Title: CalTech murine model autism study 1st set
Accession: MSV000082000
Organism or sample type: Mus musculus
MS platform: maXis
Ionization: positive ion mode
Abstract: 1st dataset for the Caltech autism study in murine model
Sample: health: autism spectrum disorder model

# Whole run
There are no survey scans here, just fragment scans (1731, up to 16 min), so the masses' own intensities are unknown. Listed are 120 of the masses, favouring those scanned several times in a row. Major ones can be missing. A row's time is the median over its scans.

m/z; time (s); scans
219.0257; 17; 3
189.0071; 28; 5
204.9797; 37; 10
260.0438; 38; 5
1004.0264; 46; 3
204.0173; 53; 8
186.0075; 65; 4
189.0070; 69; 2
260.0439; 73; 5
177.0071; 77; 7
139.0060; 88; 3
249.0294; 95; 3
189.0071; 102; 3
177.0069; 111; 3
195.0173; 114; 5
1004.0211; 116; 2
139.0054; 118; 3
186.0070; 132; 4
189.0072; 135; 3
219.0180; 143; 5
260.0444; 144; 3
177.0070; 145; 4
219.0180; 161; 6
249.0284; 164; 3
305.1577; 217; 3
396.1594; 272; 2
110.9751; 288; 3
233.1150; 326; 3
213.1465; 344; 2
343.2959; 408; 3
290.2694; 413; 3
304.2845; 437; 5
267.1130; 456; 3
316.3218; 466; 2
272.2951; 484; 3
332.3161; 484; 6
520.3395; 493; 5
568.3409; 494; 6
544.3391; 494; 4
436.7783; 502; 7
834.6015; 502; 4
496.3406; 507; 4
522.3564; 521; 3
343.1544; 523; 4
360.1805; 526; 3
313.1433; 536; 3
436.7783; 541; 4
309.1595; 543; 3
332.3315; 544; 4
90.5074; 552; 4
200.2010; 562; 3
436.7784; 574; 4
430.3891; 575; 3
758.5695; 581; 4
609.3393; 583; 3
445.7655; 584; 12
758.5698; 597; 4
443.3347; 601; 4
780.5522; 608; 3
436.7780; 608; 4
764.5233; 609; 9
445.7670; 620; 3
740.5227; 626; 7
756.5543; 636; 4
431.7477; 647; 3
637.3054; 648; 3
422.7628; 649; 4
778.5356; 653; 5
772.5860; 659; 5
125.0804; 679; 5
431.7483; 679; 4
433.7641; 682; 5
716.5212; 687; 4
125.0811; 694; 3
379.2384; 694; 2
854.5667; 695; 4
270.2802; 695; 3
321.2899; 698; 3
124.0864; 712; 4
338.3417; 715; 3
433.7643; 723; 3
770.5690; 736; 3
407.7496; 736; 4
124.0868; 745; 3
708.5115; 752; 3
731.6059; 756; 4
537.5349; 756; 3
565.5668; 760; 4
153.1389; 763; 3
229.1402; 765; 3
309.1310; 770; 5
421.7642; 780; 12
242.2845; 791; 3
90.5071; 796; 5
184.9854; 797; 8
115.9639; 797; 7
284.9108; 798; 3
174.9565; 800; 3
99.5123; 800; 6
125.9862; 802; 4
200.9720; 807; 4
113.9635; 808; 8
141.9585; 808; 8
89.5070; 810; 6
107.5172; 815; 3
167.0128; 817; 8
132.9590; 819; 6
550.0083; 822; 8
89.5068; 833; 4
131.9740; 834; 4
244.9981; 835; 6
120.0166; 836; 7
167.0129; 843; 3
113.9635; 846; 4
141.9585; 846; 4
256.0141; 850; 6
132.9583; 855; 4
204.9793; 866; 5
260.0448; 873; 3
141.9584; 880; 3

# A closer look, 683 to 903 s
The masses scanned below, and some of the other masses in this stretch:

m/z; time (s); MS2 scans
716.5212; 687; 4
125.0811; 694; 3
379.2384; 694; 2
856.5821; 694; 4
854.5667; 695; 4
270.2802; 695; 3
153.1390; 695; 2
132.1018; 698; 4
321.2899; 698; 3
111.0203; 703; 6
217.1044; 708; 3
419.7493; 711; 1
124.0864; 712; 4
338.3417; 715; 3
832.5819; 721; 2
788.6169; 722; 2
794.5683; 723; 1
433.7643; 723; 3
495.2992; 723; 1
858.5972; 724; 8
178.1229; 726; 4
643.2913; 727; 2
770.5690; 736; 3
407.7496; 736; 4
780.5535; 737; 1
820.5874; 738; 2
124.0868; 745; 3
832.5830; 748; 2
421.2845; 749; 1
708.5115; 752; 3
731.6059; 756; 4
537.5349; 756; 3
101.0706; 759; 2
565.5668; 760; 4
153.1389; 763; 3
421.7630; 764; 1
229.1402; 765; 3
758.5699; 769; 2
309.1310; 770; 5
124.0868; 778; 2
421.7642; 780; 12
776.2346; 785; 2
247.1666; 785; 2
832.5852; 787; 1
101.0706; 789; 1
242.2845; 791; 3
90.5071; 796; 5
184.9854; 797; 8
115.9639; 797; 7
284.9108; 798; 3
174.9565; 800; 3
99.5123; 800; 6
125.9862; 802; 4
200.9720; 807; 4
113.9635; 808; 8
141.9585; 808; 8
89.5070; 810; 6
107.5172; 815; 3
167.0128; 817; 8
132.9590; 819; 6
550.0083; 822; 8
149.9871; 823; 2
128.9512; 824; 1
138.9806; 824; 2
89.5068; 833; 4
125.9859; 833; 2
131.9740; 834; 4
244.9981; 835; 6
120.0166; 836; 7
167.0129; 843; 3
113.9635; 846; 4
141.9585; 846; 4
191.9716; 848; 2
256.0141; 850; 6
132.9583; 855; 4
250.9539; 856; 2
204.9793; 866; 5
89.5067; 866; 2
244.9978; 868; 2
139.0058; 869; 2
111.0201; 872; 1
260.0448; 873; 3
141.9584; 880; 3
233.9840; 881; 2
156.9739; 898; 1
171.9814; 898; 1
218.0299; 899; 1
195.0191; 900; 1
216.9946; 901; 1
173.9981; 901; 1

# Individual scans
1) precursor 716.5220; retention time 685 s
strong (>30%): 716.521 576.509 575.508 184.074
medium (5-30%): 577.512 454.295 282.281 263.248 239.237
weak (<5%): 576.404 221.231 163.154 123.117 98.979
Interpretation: The ion is C39H75NO8P+.

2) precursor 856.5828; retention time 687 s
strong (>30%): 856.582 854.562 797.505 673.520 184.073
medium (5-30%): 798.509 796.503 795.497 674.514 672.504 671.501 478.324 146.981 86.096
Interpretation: Ion formula probably C48H84NNaO8P+. This scan alone may not settle the call.
Peak formulas, by exact mass:
- 856.582 C48H84NNaO8P+ precursor
- 798.509 C45H76NaO8P+•
- 797.505 C45H75NaO8P+ (C3H9N lost)
- 673.520 C45H69O4+
- 478.324 C22H50NNaO6P+
- 146.981 C2H5NaO4P+
- 86.096 C5H12N+

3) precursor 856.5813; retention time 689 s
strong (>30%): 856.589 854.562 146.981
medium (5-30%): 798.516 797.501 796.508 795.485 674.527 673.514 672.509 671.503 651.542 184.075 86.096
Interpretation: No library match. Formula: undetermined.

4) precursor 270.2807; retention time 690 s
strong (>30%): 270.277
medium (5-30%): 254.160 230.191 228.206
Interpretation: Ion formula probably C17H36NO+. This scan alone may not settle the call.

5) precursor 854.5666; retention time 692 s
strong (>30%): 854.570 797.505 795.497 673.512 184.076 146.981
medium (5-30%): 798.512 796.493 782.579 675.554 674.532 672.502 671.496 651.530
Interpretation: Ion formula probably C48H82NNaO8P+. Class: Glycerophospholipids.
Peak formulas, by exact mass:
- 854.570 C48H82NNaO8P+ precursor
- 797.505 C45H75NaO8P+ (C3H7N lost)
- 796.493 C45H74NaO8P+•
- 184.076 C12H10NO+
- 146.981 C2H5NaO4P+

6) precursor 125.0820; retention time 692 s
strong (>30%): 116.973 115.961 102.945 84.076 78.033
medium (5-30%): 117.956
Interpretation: Ion formula probably C5H9N4+.

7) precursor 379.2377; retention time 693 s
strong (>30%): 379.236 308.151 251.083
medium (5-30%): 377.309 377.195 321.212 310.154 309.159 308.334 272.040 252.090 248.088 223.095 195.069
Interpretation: Ion formula probably C24H31N2O2+. This scan alone may not settle the call.

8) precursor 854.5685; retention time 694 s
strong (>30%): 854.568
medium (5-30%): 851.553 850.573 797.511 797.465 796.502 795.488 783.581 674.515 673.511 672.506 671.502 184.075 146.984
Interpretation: Likely formula C48H82NO8P ([M+Na]+, ion C48H82NNaO8P+). Class: Glycerophospholipids. This scan alone may not settle the call.
Peak formulas, by exact mass:
- 854.568 C48H82NNaO8P+ precursor
- 797.511 C45H75NaO8P+ (C3H7N lost)
- 796.502 C45H74NaO8P+•
- 795.488 C45H73NaO8P+ (C3H9N lost)
- 184.075 C12H10NO+
- 146.984 C4H4O4P+

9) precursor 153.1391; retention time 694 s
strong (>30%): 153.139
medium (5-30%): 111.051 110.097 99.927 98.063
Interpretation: Ion formula probably C9H17N2+.

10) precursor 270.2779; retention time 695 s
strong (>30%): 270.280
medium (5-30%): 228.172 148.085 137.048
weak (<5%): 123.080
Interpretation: Ion formula probably C17H36NO+. This scan alone may not settle the call.

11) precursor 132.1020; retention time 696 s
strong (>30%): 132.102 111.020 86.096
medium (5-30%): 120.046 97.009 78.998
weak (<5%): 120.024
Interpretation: Likely formula C6H13NO2 ([M+H]+, ion C6H14NO2+). Class: Carboxylic acids and derivatives. This scan alone may not settle the call.
Chance of each structure for C6H13NO2 [M+H]+:
- Leucine, CC(C)CC(N)C(=O)O, p=0.16
- Isoleucine, CCC(C)C(N)C(=O)O, p=0.03
- none of these, p=0.81
Peak formulas, by exact mass:
- 132.102 C6H14NO2+ precursor
- 86.096 C5H12N+ (CH2O2 lost)

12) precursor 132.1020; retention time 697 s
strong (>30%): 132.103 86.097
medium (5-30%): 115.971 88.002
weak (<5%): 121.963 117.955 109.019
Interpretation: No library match. Candidate ion formulas, none certain: C6H14NO2+ 0.47. Mass differences fit CH2O2 to 86.097.

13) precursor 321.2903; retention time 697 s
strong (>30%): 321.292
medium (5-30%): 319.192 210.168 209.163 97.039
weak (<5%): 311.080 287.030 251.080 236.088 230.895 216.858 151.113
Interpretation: Ion formula probably C20H37N2O+. This scan alone may not settle the call.

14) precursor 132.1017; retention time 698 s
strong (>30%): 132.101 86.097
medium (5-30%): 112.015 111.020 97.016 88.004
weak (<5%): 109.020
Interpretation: Tentatively Leucine, CC(C)CC(N)C(=O)O or a related isomer (C6H13NO2, [M+H]+). Class: Carboxylic acids and derivatives.
Peak formulas, by exact mass:
- 132.101 C6H14NO2+ precursor
- 86.097 C5H12N+ (CH2O2 lost)

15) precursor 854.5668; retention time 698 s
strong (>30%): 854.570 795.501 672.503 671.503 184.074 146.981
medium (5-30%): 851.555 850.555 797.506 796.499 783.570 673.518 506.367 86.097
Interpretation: The ion is C48H82NNaO8P+. Class: Glycerophospholipids. This scan alone may not settle the call.
Peak formulas, by exact mass:
- 854.570 C48H82NNaO8P+ precursor
- 797.506 C45H75NaO8P+ (C3H7N lost)
- 796.499 C45H74NaO8P+•
- 146.981 C2H5NaO4P+
- 86.097 C5H12N+

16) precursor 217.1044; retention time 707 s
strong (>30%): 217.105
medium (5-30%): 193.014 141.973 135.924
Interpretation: Likely inorganic or metal-containing ion. This scan alone may not settle the call.

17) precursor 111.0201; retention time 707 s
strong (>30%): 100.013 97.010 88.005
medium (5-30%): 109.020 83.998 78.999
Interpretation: Ion formula probably C2H8O3P+. This scan alone may not settle the call. Much of the strong signal is not assigned to this ion.

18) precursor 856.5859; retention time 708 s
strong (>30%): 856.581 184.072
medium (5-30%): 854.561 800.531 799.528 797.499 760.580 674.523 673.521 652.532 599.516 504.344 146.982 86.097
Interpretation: A weak lead: PC 42:9, C50H82NO8P, [M+H]+.
Peak formulas, by exact mass:
- 856.581 C50H83NO8P+ precursor
- 799.528 C47H76O8P+ (C3H7N lost)
- 184.072 C5H15NO4P+
- 86.097 C5H12N+

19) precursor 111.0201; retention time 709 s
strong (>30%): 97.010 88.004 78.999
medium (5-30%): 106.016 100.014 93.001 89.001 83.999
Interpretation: Ion formula probably C2H8O3P+. This scan alone may not settle the call. Much of the strong signal is not assigned to this ion.

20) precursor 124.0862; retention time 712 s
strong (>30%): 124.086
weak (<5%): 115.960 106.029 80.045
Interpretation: The ion is C6H10N3+. This scan alone may not settle the call.

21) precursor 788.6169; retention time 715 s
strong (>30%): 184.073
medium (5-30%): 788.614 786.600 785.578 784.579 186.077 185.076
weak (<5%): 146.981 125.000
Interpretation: Likely formula C44H86NO8P ([M+H]+, ion C44H87NO8P+). This scan alone may not settle the call.
Peak formulas, by exact mass:
- 788.614 C44H87NO8P+ precursor
- 184.073 C5H15NO4P+
- 125.000 C2H6O4P+

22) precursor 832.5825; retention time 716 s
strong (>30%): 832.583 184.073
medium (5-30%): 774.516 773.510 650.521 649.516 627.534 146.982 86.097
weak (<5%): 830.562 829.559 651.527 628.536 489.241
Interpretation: Comes out with scan 21, and the two masses fit one molecule, C44H86NO8P, as [M+H]+ there and [M+2Na-H]+ here. From this scan alone: Ion formula probably C46H84NNaO8P+. Class: Glycerophospholipids.
Peak formulas, by exact mass:
- 832.583 C46H84NNaO8P+ precursor
- 773.510 C43H75NaO8P+ (C3H9N lost)
- 146.982 C2H5NaO4P+
- 86.097 C5H12N+

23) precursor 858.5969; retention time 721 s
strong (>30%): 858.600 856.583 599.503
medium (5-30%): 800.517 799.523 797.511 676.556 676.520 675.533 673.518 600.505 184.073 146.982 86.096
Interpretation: Ion formula probably C48H86NNaO8P+.
Peak formulas, by exact mass:
- 858.600 C48H86NNaO8P+ precursor
- 800.517 C44H76NNaO8P+ (C4H10 lost)
- 799.523 C45H77NaO8P+ (C3H9N lost)
- 146.982 C2H5NaO4P+
- 86.096 C5H12N+

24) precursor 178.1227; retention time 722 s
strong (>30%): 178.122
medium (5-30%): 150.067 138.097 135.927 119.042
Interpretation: Ion formula probably C11H16NO+.

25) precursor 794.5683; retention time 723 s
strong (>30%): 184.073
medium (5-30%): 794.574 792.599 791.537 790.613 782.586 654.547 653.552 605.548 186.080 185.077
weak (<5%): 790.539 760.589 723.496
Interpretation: The ion is C45H81NO8P+. Class: Glycerophospholipids.
Peak formulas, by exact mass:
- 794.574 C45H81NO8P+ precursor
- 653.552 C43H73O4+ (C2H8NO4P lost)
- 605.548 C39H73O4+ (C6H8NO4P lost)
- 184.073 C5H15NO4P+

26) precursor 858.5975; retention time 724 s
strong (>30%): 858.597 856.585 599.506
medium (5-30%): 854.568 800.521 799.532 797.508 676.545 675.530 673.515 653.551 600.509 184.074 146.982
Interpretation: Ion formula probably C48H86NNaO8P+.

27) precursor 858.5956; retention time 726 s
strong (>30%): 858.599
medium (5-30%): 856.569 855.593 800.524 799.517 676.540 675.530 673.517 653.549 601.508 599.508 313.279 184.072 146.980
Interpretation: Likely formula C48H86NO8P ([M+Na]+, ion C48H86NNaO8P+).
Peak formulas, by exact mass:
- 858.599 C48H86NNaO8P+ precursor
- 800.524 C45H78NaO8P+•
- 799.517 C45H77NaO8P+ (C3H9N lost)
- 599.508 C34H73NaO4P+
- 146.980 C2H5NaO4P+

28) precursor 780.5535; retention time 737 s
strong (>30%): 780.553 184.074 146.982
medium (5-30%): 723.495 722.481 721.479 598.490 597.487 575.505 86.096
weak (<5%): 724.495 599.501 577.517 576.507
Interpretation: The ion is C42H80NNaO8P+. Class: Glycerophospholipids.
Peak formulas, by exact mass:
- 780.553 C42H80NNaO8P+ precursor
- 723.495 C39H73NaO8P+ (C3H7N lost)
- 721.479 C39H71NaO8P+ (C3H9N lost)
- 146.982 C2H5NaO4P+
- 86.096 C5H12N+

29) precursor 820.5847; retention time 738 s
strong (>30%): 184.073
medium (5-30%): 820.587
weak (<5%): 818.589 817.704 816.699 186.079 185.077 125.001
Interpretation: The ion is C47H83NO8P+.
Peak formulas, by exact mass:
- 820.587 C47H83NO8P+ precursor
- 184.073 C5H15NO4P+

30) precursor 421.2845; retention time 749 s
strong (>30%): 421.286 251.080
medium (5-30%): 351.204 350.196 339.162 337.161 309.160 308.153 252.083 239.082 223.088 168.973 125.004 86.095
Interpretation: Likely formula C27H36N2O2 ([M+H]+, ion C27H37N2O2+). Class: Anthracenes.
Chance of each structure for C27H36N2O2 [M+H]+:
- 1-(2-ethylhexylamino)-4-(pentylamino)anthracene-9,10-dione, CCCCCNc1ccc(NCC(CC)CCCC)c2c1C(=O)c1ccccc1C2=O, p=0.38
- CCCCC(CC)CNc1ccc(NCCC(C)C)c2c1C(=O)c1ccccc1C2=O, p=0.14
- none of these, p=0.48
Peak formulas, by exact mass:
- 351.204 C22H27N2O2+ (C5H10 lost)
- 350.196 C22H26N2O2+•
- 309.160 C19H21N2O2+ (C8H16 lost)
- 251.080 C15H11N2O2+ (C12H26 lost)
- 239.082 C14H11N2O2+ (C13H26 lost)
- 86.095 C5H12N+

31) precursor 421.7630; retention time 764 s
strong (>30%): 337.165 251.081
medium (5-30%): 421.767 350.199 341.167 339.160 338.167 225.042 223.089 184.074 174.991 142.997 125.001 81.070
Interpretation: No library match. Formula: undetermined.

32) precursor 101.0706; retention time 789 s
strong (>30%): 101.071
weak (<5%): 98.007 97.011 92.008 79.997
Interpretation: Ion formula probably C4H9N2O+.

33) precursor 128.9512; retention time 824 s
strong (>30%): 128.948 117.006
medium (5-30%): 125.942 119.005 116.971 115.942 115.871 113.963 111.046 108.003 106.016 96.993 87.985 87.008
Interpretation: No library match. Formula: undetermined.

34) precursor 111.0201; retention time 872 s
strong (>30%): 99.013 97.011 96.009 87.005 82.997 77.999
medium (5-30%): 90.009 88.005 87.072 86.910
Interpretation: Ion formula probably C2H8O3P+. This scan alone may not settle the call. Much of the strong signal is not assigned to this ion.

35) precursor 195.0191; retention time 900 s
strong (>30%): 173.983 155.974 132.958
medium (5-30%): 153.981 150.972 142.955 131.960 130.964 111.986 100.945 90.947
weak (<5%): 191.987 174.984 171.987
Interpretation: Likely inorganic or metal-containing ion.

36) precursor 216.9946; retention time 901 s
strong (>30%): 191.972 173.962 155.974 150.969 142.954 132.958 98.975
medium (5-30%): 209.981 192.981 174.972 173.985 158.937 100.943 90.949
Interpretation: Likely inorganic or metal-containing ion.

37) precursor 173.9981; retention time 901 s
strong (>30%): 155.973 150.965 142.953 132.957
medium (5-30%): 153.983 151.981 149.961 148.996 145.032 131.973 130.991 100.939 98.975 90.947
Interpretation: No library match. Formula: undetermined. Mass differences fit HNCO to 130.991.

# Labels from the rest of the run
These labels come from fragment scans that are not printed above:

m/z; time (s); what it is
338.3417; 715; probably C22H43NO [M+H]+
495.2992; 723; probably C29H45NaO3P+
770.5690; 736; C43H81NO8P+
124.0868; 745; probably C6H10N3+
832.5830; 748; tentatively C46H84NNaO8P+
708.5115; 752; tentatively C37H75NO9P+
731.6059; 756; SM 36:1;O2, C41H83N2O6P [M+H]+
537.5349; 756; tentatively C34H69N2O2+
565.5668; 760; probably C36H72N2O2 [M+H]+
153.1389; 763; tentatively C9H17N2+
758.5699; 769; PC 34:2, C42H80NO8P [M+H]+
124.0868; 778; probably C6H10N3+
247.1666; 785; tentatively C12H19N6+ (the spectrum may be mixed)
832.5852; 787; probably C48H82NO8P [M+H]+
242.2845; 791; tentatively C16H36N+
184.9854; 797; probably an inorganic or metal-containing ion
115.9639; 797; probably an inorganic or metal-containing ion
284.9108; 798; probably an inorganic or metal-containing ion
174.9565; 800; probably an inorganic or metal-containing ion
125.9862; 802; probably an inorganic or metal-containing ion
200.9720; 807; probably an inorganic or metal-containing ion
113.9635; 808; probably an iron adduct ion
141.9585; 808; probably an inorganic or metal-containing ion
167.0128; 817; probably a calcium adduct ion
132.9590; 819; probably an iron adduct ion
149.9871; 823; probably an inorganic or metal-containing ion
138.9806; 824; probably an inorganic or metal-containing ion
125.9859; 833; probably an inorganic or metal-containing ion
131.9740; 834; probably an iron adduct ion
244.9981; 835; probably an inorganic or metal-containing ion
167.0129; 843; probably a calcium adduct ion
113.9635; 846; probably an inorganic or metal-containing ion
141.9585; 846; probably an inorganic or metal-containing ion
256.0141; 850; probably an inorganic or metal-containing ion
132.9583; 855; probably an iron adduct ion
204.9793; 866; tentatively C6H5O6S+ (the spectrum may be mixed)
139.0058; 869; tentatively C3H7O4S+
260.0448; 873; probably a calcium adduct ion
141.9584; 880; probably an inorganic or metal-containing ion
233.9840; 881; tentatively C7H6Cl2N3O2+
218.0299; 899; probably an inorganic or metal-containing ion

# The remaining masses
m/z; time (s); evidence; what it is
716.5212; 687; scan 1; probably C39H75NO8P+
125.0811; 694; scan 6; tentatively C5H9N4+
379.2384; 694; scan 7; tentatively C24H31N2O2+
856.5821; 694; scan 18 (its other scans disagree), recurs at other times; tentatively PC 42:9, C50H82NO8P [M+H]+ (perhaps background, or a peak's tail)
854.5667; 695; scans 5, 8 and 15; probably C48H82NO8P [M+Na]+
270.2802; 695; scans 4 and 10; tentatively C17H36NO+
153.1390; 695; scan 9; tentatively C9H17N2+
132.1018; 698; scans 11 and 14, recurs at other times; tentatively Leucine or an isomer, C6H13NO2 [M+H]+ (perhaps background, or a peak's tail)
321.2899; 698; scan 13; tentatively C20H37N2O+
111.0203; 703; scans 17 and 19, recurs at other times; tentatively C2H8O3P+ (the spectrum may be mixed) (perhaps background, or a peak's tail)
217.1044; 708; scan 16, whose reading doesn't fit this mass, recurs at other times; unlabelled (perhaps background, or a peak's tail)
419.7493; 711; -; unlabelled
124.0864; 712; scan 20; probably C6H10N3+
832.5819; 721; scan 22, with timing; tentatively C46H84NNaO8P+, though it may just be [M+2Na-H]+ of the molecule that gives 788.6169 (C44H86NO8P)
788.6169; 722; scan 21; probably C44H86NO8P [M+H]+
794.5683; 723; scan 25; C45H81NO8P+
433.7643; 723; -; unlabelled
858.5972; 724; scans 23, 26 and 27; probably C48H86NO8P [M+Na]+
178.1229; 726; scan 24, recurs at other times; tentatively C11H16NO+ (perhaps background, or a peak's tail)
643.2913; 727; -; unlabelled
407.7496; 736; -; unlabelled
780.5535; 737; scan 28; C42H80NNaO8P+
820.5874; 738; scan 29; C47H83NO8P+
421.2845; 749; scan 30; probably C27H36N2O2 [M+H]+
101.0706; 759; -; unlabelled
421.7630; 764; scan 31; unlabelled
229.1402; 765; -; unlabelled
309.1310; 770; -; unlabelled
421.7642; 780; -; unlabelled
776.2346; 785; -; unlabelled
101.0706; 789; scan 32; tentatively C4H9N2O+
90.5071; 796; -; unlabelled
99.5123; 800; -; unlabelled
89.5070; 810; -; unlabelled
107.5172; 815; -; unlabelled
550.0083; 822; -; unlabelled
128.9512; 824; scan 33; unlabelled
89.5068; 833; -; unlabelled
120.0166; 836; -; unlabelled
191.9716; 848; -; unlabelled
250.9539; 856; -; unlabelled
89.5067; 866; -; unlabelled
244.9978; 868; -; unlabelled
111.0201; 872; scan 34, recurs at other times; tentatively C2H8O3P+ (the spectrum may be mixed) (perhaps background, or a peak's tail)
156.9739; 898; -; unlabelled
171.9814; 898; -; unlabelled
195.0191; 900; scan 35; probably an inorganic or metal-containing ion
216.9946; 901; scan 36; probably an inorganic or metal-containing ion
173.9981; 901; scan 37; unlabelled